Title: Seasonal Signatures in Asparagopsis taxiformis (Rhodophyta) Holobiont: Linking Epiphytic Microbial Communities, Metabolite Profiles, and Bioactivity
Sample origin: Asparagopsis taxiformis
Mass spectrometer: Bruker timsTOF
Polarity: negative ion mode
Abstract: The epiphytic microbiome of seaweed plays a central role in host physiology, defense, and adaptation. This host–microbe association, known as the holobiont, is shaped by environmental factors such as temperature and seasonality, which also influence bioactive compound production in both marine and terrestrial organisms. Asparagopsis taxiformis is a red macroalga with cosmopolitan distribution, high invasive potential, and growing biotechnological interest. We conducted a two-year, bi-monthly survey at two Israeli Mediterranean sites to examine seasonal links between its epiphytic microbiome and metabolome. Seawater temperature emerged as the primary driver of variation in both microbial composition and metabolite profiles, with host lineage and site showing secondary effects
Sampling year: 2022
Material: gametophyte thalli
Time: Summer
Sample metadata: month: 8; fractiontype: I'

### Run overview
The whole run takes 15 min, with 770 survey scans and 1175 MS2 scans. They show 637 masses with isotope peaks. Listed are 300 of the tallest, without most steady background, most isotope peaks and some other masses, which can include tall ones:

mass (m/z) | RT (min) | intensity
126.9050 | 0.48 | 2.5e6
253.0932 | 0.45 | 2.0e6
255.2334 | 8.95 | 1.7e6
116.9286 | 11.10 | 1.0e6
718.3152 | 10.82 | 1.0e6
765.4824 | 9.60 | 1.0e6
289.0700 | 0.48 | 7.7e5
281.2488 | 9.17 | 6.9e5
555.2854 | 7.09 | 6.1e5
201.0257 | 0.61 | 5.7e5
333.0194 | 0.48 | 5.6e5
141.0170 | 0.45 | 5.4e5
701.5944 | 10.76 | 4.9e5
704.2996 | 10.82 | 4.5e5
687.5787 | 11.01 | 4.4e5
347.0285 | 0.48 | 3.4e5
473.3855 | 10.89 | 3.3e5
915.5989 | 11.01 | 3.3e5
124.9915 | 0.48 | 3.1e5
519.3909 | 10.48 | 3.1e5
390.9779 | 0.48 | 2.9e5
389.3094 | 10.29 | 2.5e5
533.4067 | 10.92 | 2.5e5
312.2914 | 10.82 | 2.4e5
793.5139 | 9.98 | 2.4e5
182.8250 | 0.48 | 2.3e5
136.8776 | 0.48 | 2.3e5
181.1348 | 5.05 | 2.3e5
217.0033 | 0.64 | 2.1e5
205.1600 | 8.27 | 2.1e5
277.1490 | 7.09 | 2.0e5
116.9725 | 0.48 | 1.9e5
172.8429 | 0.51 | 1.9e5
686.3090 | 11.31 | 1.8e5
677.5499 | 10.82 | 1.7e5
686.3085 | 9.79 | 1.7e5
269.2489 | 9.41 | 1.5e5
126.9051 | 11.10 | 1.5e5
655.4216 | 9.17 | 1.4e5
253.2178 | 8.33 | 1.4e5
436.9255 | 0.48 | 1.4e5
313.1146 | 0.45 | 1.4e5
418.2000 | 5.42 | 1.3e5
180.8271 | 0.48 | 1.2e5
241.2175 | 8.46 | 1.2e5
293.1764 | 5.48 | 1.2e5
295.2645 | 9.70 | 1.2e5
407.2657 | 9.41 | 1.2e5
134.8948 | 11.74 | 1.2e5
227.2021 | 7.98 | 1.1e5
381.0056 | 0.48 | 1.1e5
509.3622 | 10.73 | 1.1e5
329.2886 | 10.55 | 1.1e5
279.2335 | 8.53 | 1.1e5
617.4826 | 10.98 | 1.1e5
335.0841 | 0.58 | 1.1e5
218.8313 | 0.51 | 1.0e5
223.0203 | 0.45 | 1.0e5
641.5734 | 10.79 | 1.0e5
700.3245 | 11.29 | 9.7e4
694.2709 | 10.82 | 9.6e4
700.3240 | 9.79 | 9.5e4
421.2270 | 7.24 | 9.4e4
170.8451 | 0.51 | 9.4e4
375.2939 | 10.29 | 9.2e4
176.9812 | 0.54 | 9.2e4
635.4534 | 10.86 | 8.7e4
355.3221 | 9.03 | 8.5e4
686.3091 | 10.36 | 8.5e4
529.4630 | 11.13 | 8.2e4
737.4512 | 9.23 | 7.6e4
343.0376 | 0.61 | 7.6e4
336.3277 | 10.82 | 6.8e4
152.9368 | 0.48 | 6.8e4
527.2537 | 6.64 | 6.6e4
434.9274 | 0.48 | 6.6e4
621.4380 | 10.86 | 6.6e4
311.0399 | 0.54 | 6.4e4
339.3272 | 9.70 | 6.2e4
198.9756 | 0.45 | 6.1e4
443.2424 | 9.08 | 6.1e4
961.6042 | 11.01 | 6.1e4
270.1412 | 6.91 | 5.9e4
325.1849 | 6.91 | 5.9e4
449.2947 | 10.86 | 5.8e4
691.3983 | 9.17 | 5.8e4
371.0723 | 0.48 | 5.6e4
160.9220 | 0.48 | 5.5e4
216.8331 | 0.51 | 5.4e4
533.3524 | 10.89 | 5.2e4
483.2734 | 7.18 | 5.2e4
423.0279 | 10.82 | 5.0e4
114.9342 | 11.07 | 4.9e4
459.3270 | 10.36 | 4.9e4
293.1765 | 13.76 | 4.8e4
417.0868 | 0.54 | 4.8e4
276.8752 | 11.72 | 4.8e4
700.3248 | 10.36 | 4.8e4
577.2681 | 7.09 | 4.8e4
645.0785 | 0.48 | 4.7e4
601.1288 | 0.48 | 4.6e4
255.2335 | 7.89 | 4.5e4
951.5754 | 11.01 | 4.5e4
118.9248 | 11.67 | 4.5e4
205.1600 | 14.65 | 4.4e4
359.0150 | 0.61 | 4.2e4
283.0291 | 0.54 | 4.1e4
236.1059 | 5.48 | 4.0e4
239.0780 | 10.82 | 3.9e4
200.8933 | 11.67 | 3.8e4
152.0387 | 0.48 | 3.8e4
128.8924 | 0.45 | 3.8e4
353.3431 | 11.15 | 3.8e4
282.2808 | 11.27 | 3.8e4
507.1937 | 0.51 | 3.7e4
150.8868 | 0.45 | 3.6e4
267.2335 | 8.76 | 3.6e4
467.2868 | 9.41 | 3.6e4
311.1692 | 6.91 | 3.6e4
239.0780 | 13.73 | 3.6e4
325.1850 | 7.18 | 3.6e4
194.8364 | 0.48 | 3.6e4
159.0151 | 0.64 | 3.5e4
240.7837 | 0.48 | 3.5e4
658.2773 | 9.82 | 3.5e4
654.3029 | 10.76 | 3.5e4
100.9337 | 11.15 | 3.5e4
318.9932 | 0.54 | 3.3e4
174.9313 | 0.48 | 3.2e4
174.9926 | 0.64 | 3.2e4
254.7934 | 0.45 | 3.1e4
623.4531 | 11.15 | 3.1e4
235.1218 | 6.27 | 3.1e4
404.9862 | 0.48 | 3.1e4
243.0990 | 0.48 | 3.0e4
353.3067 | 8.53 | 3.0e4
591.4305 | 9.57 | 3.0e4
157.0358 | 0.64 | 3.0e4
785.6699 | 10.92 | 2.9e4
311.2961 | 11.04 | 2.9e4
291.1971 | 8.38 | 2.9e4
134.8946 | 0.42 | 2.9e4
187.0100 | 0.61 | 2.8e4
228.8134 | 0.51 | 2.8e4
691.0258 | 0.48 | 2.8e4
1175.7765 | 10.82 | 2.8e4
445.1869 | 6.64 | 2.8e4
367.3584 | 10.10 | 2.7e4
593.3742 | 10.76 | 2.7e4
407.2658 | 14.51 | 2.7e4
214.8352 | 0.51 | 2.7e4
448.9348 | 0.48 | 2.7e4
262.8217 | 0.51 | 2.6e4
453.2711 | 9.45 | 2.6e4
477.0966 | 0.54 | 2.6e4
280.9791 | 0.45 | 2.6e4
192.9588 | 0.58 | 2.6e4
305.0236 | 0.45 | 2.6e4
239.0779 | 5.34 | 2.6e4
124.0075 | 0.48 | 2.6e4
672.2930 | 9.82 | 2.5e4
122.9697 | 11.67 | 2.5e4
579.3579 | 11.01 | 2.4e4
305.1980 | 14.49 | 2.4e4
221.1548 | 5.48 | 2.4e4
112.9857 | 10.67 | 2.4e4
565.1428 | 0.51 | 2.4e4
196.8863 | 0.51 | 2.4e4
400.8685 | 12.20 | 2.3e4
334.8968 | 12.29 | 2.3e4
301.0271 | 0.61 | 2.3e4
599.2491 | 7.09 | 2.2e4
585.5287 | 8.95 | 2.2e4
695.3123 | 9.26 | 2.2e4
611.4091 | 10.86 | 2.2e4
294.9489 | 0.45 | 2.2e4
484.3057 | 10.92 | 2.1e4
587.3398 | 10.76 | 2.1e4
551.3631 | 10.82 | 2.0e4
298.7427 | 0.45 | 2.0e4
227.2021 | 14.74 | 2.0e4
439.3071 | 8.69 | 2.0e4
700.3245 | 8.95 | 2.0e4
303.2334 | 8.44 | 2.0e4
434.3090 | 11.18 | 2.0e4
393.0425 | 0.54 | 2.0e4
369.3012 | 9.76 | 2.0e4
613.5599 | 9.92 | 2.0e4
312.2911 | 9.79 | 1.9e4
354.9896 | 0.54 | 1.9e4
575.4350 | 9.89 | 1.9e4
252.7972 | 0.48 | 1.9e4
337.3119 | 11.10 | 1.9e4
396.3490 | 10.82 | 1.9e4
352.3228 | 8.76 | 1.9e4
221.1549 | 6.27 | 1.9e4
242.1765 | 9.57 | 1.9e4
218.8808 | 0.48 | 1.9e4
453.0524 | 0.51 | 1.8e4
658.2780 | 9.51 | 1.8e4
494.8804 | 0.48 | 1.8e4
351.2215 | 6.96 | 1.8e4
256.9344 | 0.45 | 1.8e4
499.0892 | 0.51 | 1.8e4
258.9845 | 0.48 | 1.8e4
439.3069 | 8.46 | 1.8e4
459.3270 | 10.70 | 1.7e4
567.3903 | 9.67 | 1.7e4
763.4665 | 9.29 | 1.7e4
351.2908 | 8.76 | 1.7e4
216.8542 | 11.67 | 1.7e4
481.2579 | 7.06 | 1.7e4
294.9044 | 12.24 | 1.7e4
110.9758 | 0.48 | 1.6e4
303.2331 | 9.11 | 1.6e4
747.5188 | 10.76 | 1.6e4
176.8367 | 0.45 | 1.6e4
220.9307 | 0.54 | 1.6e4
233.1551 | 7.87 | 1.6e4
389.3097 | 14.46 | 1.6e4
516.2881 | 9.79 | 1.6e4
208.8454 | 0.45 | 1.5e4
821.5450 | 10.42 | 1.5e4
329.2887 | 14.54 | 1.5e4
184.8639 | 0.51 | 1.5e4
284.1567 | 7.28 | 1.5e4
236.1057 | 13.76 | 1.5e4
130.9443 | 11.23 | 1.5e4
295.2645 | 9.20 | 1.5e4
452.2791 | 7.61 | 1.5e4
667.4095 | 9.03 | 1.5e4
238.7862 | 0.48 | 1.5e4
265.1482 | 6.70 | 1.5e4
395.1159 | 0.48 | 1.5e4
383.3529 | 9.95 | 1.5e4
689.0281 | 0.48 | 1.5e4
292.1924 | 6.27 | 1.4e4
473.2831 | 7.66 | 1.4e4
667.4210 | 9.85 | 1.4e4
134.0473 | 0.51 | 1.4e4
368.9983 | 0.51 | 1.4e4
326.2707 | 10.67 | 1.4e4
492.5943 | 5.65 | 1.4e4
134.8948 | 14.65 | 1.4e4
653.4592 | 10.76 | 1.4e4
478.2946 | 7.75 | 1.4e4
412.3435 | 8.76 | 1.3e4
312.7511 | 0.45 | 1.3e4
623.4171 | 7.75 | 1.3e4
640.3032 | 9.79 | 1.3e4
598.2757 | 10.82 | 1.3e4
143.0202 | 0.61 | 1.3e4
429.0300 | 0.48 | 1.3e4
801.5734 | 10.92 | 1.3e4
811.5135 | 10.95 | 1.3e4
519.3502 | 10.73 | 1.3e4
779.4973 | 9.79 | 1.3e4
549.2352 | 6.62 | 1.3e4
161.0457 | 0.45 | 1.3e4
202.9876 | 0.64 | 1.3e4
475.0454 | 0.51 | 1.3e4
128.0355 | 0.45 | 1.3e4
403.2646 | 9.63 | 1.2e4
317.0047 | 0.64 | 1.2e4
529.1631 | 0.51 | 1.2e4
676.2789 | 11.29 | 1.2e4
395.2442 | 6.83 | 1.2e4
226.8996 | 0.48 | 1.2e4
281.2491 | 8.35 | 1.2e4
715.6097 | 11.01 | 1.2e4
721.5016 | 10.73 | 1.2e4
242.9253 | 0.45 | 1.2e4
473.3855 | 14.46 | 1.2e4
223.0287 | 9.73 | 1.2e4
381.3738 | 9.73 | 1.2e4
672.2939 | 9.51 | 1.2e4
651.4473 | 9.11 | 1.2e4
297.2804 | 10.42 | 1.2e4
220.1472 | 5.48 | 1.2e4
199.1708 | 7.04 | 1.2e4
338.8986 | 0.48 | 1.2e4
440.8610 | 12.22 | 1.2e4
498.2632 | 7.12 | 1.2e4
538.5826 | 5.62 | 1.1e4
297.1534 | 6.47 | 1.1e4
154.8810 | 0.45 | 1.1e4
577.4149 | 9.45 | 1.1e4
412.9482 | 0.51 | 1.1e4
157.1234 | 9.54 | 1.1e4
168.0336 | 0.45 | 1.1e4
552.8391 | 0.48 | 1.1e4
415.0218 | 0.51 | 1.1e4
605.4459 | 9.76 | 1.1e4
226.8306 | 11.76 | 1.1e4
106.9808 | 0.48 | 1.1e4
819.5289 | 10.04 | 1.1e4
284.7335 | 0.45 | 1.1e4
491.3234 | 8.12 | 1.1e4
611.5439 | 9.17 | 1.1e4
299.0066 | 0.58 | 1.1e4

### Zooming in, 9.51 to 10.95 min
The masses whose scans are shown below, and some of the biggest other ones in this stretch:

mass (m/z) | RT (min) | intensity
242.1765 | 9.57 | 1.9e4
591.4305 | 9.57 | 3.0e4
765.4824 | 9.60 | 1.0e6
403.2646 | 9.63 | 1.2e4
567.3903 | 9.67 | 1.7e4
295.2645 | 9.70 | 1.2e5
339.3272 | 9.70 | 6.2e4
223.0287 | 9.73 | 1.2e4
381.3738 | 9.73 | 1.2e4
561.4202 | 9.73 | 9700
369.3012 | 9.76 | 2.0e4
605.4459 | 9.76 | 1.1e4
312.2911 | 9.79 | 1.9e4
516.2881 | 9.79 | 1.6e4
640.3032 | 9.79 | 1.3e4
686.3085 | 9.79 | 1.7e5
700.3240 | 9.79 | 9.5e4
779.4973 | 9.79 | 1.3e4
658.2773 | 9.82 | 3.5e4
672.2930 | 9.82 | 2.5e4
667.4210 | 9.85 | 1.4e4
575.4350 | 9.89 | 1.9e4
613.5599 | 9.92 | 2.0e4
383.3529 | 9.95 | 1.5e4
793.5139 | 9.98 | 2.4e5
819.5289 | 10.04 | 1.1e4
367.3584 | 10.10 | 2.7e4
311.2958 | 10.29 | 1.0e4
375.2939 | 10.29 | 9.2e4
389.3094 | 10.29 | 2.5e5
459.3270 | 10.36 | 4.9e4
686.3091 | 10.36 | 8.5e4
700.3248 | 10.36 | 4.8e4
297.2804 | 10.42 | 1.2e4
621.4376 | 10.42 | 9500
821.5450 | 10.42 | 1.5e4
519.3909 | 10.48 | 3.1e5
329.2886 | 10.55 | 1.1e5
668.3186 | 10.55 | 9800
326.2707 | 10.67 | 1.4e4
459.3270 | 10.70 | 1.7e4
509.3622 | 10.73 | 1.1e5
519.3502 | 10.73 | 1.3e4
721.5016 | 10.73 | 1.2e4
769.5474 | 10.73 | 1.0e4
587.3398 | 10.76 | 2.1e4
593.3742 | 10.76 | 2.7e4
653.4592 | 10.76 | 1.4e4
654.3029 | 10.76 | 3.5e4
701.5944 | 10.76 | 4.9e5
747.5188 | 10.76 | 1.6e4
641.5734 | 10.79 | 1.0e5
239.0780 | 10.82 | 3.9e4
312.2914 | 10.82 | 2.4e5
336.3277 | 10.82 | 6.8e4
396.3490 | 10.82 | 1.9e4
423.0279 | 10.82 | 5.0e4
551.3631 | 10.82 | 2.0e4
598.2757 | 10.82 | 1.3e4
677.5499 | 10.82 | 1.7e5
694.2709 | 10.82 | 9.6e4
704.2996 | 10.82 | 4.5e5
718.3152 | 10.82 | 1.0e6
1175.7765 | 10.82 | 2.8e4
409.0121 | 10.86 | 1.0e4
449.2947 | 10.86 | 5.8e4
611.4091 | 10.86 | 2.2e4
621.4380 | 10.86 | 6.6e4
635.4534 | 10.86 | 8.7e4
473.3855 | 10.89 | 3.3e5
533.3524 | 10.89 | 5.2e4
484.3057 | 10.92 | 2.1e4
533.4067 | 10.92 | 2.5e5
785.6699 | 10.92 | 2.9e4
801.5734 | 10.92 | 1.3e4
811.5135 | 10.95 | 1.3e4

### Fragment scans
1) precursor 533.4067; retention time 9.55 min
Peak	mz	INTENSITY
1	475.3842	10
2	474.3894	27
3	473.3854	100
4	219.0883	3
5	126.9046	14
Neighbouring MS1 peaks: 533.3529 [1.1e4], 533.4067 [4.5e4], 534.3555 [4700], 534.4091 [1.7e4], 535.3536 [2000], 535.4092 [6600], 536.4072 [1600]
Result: Neutral losses: C2H4O2 to 473.3854. Tentative formulas, best first: C29H57O8-, score 0.53. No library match.

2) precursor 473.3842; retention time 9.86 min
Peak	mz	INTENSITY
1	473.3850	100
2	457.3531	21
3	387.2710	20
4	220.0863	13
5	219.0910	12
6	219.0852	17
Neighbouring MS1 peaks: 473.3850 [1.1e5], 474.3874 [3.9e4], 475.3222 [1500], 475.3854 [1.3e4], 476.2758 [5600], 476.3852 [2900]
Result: Tentative composition C27H53O6-. This ion alone may not settle the call.

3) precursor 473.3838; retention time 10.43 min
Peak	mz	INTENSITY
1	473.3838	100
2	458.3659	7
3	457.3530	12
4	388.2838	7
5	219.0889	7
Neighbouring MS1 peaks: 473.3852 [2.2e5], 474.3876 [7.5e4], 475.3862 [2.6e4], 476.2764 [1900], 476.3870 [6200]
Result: Tentative composition C27H53O6-. A better scan would help confirm this. (p = 0.82).
Peak formulas, by exact mass:
457.3530 C26H49O6-
473.3838 C27H53O6- precursor

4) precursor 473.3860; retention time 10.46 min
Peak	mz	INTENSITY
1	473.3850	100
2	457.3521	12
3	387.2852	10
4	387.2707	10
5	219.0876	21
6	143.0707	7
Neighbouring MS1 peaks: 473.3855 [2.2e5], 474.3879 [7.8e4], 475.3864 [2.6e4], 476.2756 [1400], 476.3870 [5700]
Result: Tentative composition C27H53O6-. A better scan would help confirm this. (p = 0.82).
Peak formulas, by exact mass:
143.0707 C7H11O3-
219.0876 C9H15O6-
457.3521 C26H49O6-
473.3850 C27H53O6- precursor

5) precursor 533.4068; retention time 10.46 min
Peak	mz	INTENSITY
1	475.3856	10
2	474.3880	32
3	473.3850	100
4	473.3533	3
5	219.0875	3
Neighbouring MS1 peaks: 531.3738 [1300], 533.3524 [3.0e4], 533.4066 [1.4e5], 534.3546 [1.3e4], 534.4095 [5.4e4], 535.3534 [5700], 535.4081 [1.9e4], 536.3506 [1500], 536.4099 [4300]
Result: Tentative composition C29H57O8-. This ion alone may not settle the call. (p = 0.74).
Peak formulas, by exact mass:
473.3850 C27H53O6-

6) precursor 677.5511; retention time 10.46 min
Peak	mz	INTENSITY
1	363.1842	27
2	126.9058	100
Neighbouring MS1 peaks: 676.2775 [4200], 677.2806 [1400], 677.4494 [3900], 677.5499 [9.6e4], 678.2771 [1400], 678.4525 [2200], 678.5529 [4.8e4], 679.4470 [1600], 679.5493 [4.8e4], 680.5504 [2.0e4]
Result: Reads as inorganic or metal-containing ion. A better scan would help confirm this. (p = 0.78)

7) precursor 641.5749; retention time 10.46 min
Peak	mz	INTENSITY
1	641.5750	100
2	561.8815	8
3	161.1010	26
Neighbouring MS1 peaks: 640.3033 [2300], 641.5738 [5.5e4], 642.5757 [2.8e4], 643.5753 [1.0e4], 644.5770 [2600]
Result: Tentative composition C39H77O6-. A better scan would help confirm this.

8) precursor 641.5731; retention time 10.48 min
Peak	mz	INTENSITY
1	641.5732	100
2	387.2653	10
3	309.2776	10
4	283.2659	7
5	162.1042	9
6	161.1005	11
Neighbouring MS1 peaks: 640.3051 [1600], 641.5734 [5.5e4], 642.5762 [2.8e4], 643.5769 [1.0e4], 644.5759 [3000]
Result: Tentative composition C39H77O6-. A better scan would help confirm this.

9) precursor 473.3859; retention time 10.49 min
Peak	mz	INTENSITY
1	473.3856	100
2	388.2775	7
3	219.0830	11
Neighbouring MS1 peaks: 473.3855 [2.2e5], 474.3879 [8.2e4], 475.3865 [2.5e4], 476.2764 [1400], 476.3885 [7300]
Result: Comes out with scan 5, whose fragments include this mass, so it may be a piece formed before the scan. Going by this scan only: Tentative composition C27H53O6-. A better scan would help confirm this.

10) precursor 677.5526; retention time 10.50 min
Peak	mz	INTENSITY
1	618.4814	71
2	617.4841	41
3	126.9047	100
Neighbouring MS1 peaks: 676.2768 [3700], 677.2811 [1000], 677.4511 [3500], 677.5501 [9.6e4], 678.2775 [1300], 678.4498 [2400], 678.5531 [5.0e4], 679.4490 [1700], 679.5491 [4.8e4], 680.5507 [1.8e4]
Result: Reads as inorganic or metal-containing ion. A better scan would help confirm this. (p = 0.78)

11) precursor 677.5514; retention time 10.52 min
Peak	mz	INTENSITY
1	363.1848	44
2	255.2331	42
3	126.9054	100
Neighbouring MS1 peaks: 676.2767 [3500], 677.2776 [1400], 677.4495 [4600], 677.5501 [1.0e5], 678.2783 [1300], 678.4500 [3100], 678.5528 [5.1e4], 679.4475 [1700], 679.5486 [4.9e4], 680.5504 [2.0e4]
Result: Reads as inorganic or metal-containing ion. A better scan would help confirm this. (p = 0.78)

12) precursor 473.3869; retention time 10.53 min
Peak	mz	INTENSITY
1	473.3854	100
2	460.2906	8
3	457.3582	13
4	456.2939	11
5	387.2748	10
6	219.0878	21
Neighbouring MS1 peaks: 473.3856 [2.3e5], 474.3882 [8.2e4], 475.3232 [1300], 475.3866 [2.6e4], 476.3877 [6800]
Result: Comes out with scan 5, which has this ion among its fragments, so it may be a piece broken off in the ion source. From this scan alone: Tentative composition C27H53O6-. A better scan would help confirm this.

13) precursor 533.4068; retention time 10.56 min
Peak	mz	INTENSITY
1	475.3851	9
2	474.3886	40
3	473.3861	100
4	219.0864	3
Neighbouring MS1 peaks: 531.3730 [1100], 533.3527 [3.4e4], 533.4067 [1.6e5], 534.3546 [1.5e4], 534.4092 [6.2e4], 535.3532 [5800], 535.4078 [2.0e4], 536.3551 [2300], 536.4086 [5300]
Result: Tentative composition C29H57O8-. This ion alone may not settle the call. (p = 0.60).
Peak formulas, by exact mass:
473.3861 C27H53O6-

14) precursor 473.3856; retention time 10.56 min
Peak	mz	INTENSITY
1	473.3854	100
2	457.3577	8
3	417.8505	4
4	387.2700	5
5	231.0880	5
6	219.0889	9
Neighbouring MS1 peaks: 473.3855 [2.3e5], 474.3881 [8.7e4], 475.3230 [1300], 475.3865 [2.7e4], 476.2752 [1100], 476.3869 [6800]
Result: Comes out with scan 5, which has this ion among its fragments, so it may be a piece broken off in the ion source. From this scan alone: Tentative composition C27H53O6-. A better scan would help confirm this.

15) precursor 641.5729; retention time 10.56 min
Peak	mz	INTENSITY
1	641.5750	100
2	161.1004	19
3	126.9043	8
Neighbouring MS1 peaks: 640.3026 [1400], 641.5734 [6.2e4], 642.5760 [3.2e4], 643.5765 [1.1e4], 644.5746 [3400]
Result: Tentative composition C39H77O6-. A better scan would help confirm this.

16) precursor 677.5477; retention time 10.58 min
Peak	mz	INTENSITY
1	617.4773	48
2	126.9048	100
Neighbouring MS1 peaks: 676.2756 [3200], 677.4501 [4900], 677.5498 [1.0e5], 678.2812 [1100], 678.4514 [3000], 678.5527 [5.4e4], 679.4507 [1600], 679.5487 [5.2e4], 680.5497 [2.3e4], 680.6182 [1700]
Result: Reads as inorganic or metal-containing ion. A better scan would help confirm this. (p = 0.78)

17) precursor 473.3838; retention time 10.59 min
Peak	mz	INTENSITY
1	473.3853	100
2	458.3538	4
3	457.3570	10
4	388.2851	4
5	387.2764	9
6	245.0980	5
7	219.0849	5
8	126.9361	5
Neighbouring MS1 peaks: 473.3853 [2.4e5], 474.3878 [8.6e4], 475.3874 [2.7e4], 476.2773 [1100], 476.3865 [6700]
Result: Elutes with scan 5, whose fragments include this mass, so it may be a piece formed before the scan. Without that clue: Tentative composition C27H53O6-. A better scan would help confirm this.

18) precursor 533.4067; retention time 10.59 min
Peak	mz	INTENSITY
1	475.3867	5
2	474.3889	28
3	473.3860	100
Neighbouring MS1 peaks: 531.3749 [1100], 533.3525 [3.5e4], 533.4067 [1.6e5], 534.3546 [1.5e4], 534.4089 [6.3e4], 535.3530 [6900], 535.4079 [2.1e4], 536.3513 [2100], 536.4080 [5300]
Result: Tentative composition C29H57O8-. This ion alone may not settle the call. (p = 0.71).
Peak formulas, by exact mass:
473.3860 C27H53O6-

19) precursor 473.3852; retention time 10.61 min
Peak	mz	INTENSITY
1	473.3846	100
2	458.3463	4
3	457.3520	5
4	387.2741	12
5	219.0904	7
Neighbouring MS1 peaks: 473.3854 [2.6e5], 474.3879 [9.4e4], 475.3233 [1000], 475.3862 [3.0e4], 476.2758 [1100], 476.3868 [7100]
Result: Appears at about the same time as scan 5, which has this ion among its fragments, so it may be a piece broken off in the ion source. Going by this scan only: Ion formula C27H53O6-; adduct and structure open. A better scan would help confirm this. (p = 0.92).
Peak formulas, by exact mass:
387.2741 C21H39O6-
457.3520 C26H49O6-
473.3846 C27H53O6- precursor

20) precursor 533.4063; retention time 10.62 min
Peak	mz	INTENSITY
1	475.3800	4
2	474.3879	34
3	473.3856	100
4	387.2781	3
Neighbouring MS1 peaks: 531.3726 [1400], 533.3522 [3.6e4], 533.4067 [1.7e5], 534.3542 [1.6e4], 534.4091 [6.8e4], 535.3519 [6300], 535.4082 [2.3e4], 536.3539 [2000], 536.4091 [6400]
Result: Tentative composition C29H57O8-. This ion alone may not settle the call. (p = 0.83).
Peak formulas, by exact mass:
473.3856 C27H53O6-

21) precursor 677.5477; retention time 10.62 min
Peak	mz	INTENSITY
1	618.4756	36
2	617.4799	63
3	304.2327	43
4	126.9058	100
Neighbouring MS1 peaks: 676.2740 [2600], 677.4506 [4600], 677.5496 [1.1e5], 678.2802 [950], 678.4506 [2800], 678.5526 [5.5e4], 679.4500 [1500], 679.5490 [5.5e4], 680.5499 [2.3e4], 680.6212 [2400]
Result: Reads as inorganic or metal-containing ion. A better scan would help confirm this. (p = 0.78)

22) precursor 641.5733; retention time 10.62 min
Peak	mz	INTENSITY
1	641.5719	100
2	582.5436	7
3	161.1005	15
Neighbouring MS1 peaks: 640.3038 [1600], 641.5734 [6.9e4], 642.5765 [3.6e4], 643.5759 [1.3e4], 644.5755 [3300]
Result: Tentative composition C39H77O6-. A better scan would help confirm this.

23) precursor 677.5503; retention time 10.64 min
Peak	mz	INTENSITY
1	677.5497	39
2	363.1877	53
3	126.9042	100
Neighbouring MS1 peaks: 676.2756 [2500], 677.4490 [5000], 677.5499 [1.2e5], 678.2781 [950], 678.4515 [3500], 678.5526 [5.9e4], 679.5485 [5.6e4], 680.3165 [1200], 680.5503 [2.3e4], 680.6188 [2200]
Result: Tentative composition C39H78ClO6-. This ion alone may not settle the call.

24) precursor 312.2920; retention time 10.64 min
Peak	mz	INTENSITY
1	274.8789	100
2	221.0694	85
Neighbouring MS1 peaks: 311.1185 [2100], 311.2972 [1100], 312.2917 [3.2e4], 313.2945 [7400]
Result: Ion formula C19H38NO2-; adduct and structure open. A better scan would help confirm this. Much of the strong signal is not assigned to this ion.

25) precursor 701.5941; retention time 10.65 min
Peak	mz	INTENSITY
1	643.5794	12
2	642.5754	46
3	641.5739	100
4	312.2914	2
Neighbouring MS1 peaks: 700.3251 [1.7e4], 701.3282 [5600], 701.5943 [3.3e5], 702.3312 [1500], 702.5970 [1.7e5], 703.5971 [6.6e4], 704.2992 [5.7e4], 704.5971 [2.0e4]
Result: Tentative composition C41H81O8-. This ion alone may not settle the call. (p = 0.59).
Peak formulas, by exact mass:
641.5739 C39H77O6-

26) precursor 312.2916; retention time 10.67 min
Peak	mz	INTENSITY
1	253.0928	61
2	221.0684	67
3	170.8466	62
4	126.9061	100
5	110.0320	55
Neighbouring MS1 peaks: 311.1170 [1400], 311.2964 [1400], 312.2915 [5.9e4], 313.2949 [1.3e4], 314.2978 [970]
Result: Ion formula C19H38NO2-; adduct and structure open. A better scan would help confirm this. Much of the strong signal is not assigned to this ion.

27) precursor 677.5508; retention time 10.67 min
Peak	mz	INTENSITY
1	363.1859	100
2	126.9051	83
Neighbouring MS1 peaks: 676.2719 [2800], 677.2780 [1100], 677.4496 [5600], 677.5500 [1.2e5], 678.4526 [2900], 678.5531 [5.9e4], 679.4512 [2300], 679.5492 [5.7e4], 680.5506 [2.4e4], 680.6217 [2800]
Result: Comes out with scan 25, and together they fit one molecule, C39H78O6, as [M+CH3COO]- there and [M+Cl]- here. The ion is then C39H78ClO6-.

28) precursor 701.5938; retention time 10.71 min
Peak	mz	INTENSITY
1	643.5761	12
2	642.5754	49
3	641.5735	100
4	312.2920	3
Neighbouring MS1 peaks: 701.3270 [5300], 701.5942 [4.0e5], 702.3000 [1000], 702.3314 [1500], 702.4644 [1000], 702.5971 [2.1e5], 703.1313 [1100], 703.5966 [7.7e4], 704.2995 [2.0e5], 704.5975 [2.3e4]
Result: Tentative composition C41H81O8-. This ion alone may not settle the call. (p = 0.77).
Peak formulas, by exact mass:
641.5735 C39H77O6-

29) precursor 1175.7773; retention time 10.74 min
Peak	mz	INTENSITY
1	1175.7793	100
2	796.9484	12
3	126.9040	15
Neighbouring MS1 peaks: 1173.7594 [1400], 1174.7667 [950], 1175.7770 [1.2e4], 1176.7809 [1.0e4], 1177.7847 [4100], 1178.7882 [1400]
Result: Tentative composition C66H112O15P-. A better scan would help confirm this.

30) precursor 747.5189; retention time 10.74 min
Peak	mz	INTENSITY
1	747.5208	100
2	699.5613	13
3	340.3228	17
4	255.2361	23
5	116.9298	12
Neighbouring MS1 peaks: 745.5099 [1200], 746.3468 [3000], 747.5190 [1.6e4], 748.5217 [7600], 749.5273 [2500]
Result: Ion formula C40H76O10P-; adduct and structure open. A better scan would help confirm this.

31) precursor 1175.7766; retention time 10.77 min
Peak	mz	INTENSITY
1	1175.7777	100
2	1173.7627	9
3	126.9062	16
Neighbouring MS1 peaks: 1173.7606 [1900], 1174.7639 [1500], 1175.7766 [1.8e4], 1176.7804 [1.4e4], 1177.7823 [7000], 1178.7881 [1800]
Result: Tentative composition C66H112O15P-. A better scan would help confirm this.

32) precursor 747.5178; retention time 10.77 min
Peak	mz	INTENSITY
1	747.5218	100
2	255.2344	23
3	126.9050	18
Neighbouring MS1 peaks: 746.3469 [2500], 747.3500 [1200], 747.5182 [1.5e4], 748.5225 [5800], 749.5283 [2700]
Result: Ion formula C40H76O10P-; adduct and structure open. A better scan would help confirm this.

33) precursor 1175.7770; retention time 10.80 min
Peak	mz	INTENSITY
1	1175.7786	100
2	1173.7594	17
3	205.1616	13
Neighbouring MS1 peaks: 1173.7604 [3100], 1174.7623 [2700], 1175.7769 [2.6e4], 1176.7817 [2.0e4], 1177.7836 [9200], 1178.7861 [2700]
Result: Ion formula C73H107O12-; adduct and structure open. A better scan would help confirm this.

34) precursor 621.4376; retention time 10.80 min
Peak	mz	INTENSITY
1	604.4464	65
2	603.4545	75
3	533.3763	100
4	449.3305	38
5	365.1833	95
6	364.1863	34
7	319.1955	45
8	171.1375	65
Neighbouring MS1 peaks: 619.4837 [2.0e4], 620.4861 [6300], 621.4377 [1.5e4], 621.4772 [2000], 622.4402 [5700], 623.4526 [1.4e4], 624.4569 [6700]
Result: Tentative composition C36H61O8-. A better scan would help confirm this. Much of the strong signal is not assigned to this ion.

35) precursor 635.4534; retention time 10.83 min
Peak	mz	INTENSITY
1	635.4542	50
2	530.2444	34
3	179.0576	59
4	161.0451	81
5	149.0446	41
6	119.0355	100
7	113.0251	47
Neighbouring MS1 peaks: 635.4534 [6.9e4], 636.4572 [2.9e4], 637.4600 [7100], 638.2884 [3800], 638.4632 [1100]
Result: [M+CH3COO]- of C35H60O6; a weak lead is Daucosterol, CCC(CCC(C)C1CCC2C3CC=C4CC(OC5OC(CO)C(O)C(O)C5O)CCC4(C)C3CCC12C)C(C)C or something close to it. (p = 0.68).
Structure candidates for C35H60O6 [M+CH3COO]-, most likely first:
Daucosterol, CCC(CCC(C)C1CCC2C3CC=C4CC(OC5OC(CO)C(O)C(O)C5O)CCC4(C)C3CCC12C)C(C)C, p=0.37
CCC(CCC(C)C1CCC2C3CC=C4CC(OC5OC(CO)C(O)C(O)C5O)CCC4(C)C3CC(C)C12)C(C)C, p=0.04
CCC(CCC(C)C1CCC2(C)C3CC=C4CC(OC5OC(CO)C(O)C(O)C5O)CCC4C3CCC12C)C(C)C, p=0.03
something else, p=0.56
Peak formulas, by exact mass:
113.0251 C5H5O3-
119.0355 C4H7O4-
161.0451 C6H9O5-
635.4542 C37H63O8- precursor

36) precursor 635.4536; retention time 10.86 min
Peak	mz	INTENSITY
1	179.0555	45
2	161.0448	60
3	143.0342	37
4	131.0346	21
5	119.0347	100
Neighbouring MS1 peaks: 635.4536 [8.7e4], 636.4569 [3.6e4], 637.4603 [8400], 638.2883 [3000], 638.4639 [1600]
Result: [M+CH3COO]- of C35H60O6: Daucosterol, CCC(CCC(C)C1CCC2C3CC=C4CC(OC5OC(CO)C(O)C(O)C5O)CCC4(C)C3CCC12C)C(C)C, or an isomer much like it. (p = 0.91).
Structure candidates for C35H60O6 [M+CH3COO]-, most likely first:
Daucosterol, CCC(CCC(C)C1CCC2C3CC=C4CC(OC5OC(CO)C(O)C(O)C5O)CCC4(C)C3CCC12C)C(C)C, p=0.42
CCC(CCC(C)C1CCC2C3CC=C4CC(OC5OC(CO)C(O)C(O)C5O)CCC4(C)C3CC(C)C12)C(C)C, p=0.05
CCC(CCC(C)C1CCC2C1CCC1C3(C)CCC(OC4OC(CO)C(O)C(O)C4O)CC3=CCC21C)C(C)C, p=0.04
something else, p=0.49
Peak formulas, by exact mass:
119.0347 C4H7O4-
131.0346 C5H7O4-
143.0342 C6H7O4-
161.0448 C6H9O5-
179.0555 C6H11O6-

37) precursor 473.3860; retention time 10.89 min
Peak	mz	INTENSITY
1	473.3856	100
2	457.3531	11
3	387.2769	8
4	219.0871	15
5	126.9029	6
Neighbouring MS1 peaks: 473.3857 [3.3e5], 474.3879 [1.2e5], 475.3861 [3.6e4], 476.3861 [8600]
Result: This mass peaks at the same time as that of scan 5, whose fragments include this mass, so it may be a piece broken off in the ion source. Going by this scan only: Tentative composition C27H53O6-. This ion alone may not settle the call. (p = 0.67).
Peak formulas, by exact mass:
219.0871 C9H15O6-
387.2769 C21H39O6-
457.3531 C26H49O6-
473.3856 C27H53O6- precursor

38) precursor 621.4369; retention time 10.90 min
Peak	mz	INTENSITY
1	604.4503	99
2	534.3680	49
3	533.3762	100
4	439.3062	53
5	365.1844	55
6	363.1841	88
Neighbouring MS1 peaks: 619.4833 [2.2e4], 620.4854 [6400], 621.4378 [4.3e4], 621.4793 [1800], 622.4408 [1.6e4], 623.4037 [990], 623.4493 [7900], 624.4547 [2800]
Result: Elutes with scan 36, and the two masses fit one molecule, C35H60O6, as [M+CH3COO]- there and [M+HCOO]- here. That would make the ion C36H61O8-.

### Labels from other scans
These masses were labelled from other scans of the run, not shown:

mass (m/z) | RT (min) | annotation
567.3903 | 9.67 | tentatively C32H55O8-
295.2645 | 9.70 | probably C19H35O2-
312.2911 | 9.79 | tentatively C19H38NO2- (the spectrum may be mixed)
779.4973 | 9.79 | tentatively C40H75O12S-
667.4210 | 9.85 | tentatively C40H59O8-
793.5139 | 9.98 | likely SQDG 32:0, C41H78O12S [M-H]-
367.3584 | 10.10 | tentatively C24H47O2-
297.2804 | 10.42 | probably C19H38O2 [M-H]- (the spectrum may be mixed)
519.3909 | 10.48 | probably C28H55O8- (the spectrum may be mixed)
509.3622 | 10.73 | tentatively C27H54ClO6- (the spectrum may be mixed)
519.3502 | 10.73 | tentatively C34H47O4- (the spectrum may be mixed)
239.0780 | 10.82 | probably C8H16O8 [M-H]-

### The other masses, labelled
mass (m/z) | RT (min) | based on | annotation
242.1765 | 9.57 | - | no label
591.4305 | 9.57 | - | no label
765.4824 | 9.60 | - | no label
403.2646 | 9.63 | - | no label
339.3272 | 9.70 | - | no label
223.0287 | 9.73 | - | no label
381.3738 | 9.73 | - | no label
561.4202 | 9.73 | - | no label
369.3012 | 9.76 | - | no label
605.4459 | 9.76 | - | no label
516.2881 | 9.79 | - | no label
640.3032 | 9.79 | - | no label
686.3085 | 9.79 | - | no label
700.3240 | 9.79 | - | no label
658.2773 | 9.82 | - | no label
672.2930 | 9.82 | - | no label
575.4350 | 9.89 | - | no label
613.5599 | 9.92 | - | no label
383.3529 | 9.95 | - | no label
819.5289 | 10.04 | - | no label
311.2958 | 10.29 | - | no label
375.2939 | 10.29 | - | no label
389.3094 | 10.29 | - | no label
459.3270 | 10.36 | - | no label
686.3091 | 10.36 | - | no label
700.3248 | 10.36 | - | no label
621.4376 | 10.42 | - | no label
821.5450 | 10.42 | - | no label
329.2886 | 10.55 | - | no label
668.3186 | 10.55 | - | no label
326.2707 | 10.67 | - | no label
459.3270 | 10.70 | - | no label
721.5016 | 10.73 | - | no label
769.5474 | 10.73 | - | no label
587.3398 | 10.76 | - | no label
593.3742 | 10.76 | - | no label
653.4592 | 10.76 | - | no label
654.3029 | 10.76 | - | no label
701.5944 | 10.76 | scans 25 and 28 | tentatively C41H81O8-, which with 641.5734 and 677.5499 fits [M+CH3COO]- of C39H78O6
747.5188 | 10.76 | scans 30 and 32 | probably C40H76O10P-
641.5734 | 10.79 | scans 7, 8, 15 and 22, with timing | probably [M-H]- of the molecule that gives 701.5944 (tentatively C39H78O6)
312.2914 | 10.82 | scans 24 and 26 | probably C19H38NO2- (the spectrum may be mixed)
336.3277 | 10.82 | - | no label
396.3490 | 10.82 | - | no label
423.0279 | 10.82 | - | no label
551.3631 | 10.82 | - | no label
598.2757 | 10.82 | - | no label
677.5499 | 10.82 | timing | probably [M+Cl]- of the molecule that gives 701.5944 (tentatively C39H78O6)
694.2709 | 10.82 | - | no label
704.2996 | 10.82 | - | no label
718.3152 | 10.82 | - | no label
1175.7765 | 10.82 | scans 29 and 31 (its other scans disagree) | tentatively C66H112O15P-
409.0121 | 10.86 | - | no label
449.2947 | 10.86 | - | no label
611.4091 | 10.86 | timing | probably [M+Cl]- of the molecule that gives 635.4534 (Daucosterol or an isomer)
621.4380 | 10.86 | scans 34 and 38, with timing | probably [M+HCOO]- of the molecule that gives 635.4534 (Daucosterol or an isomer)
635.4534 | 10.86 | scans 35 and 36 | Daucosterol or an isomer, C35H60O6 [M+CH3COO]-
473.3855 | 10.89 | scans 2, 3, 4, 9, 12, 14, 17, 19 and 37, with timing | C27H53O6-, probably an in-source fragment of the molecule that gives 533.4067 (tentatively C29H57O8-)
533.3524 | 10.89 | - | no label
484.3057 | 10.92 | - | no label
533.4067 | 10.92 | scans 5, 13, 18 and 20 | tentatively C29H57O8-
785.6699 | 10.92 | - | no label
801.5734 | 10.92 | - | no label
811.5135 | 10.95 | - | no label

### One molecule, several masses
- At 10.76 min, 3 masses probably come from one molecule, C39H78O6: 701.5944 [M+CH3COO]-, 641.5734 [M-H]- and 677.5499 [M+Cl]-.
- At 10.86 min, 3 masses probably come from one molecule, Daucosterol or an isomer (C35H60O6): 635.4534 [M+CH3COO]-, 621.4380 [M+HCOO]- and 611.4091 [M+Cl]-.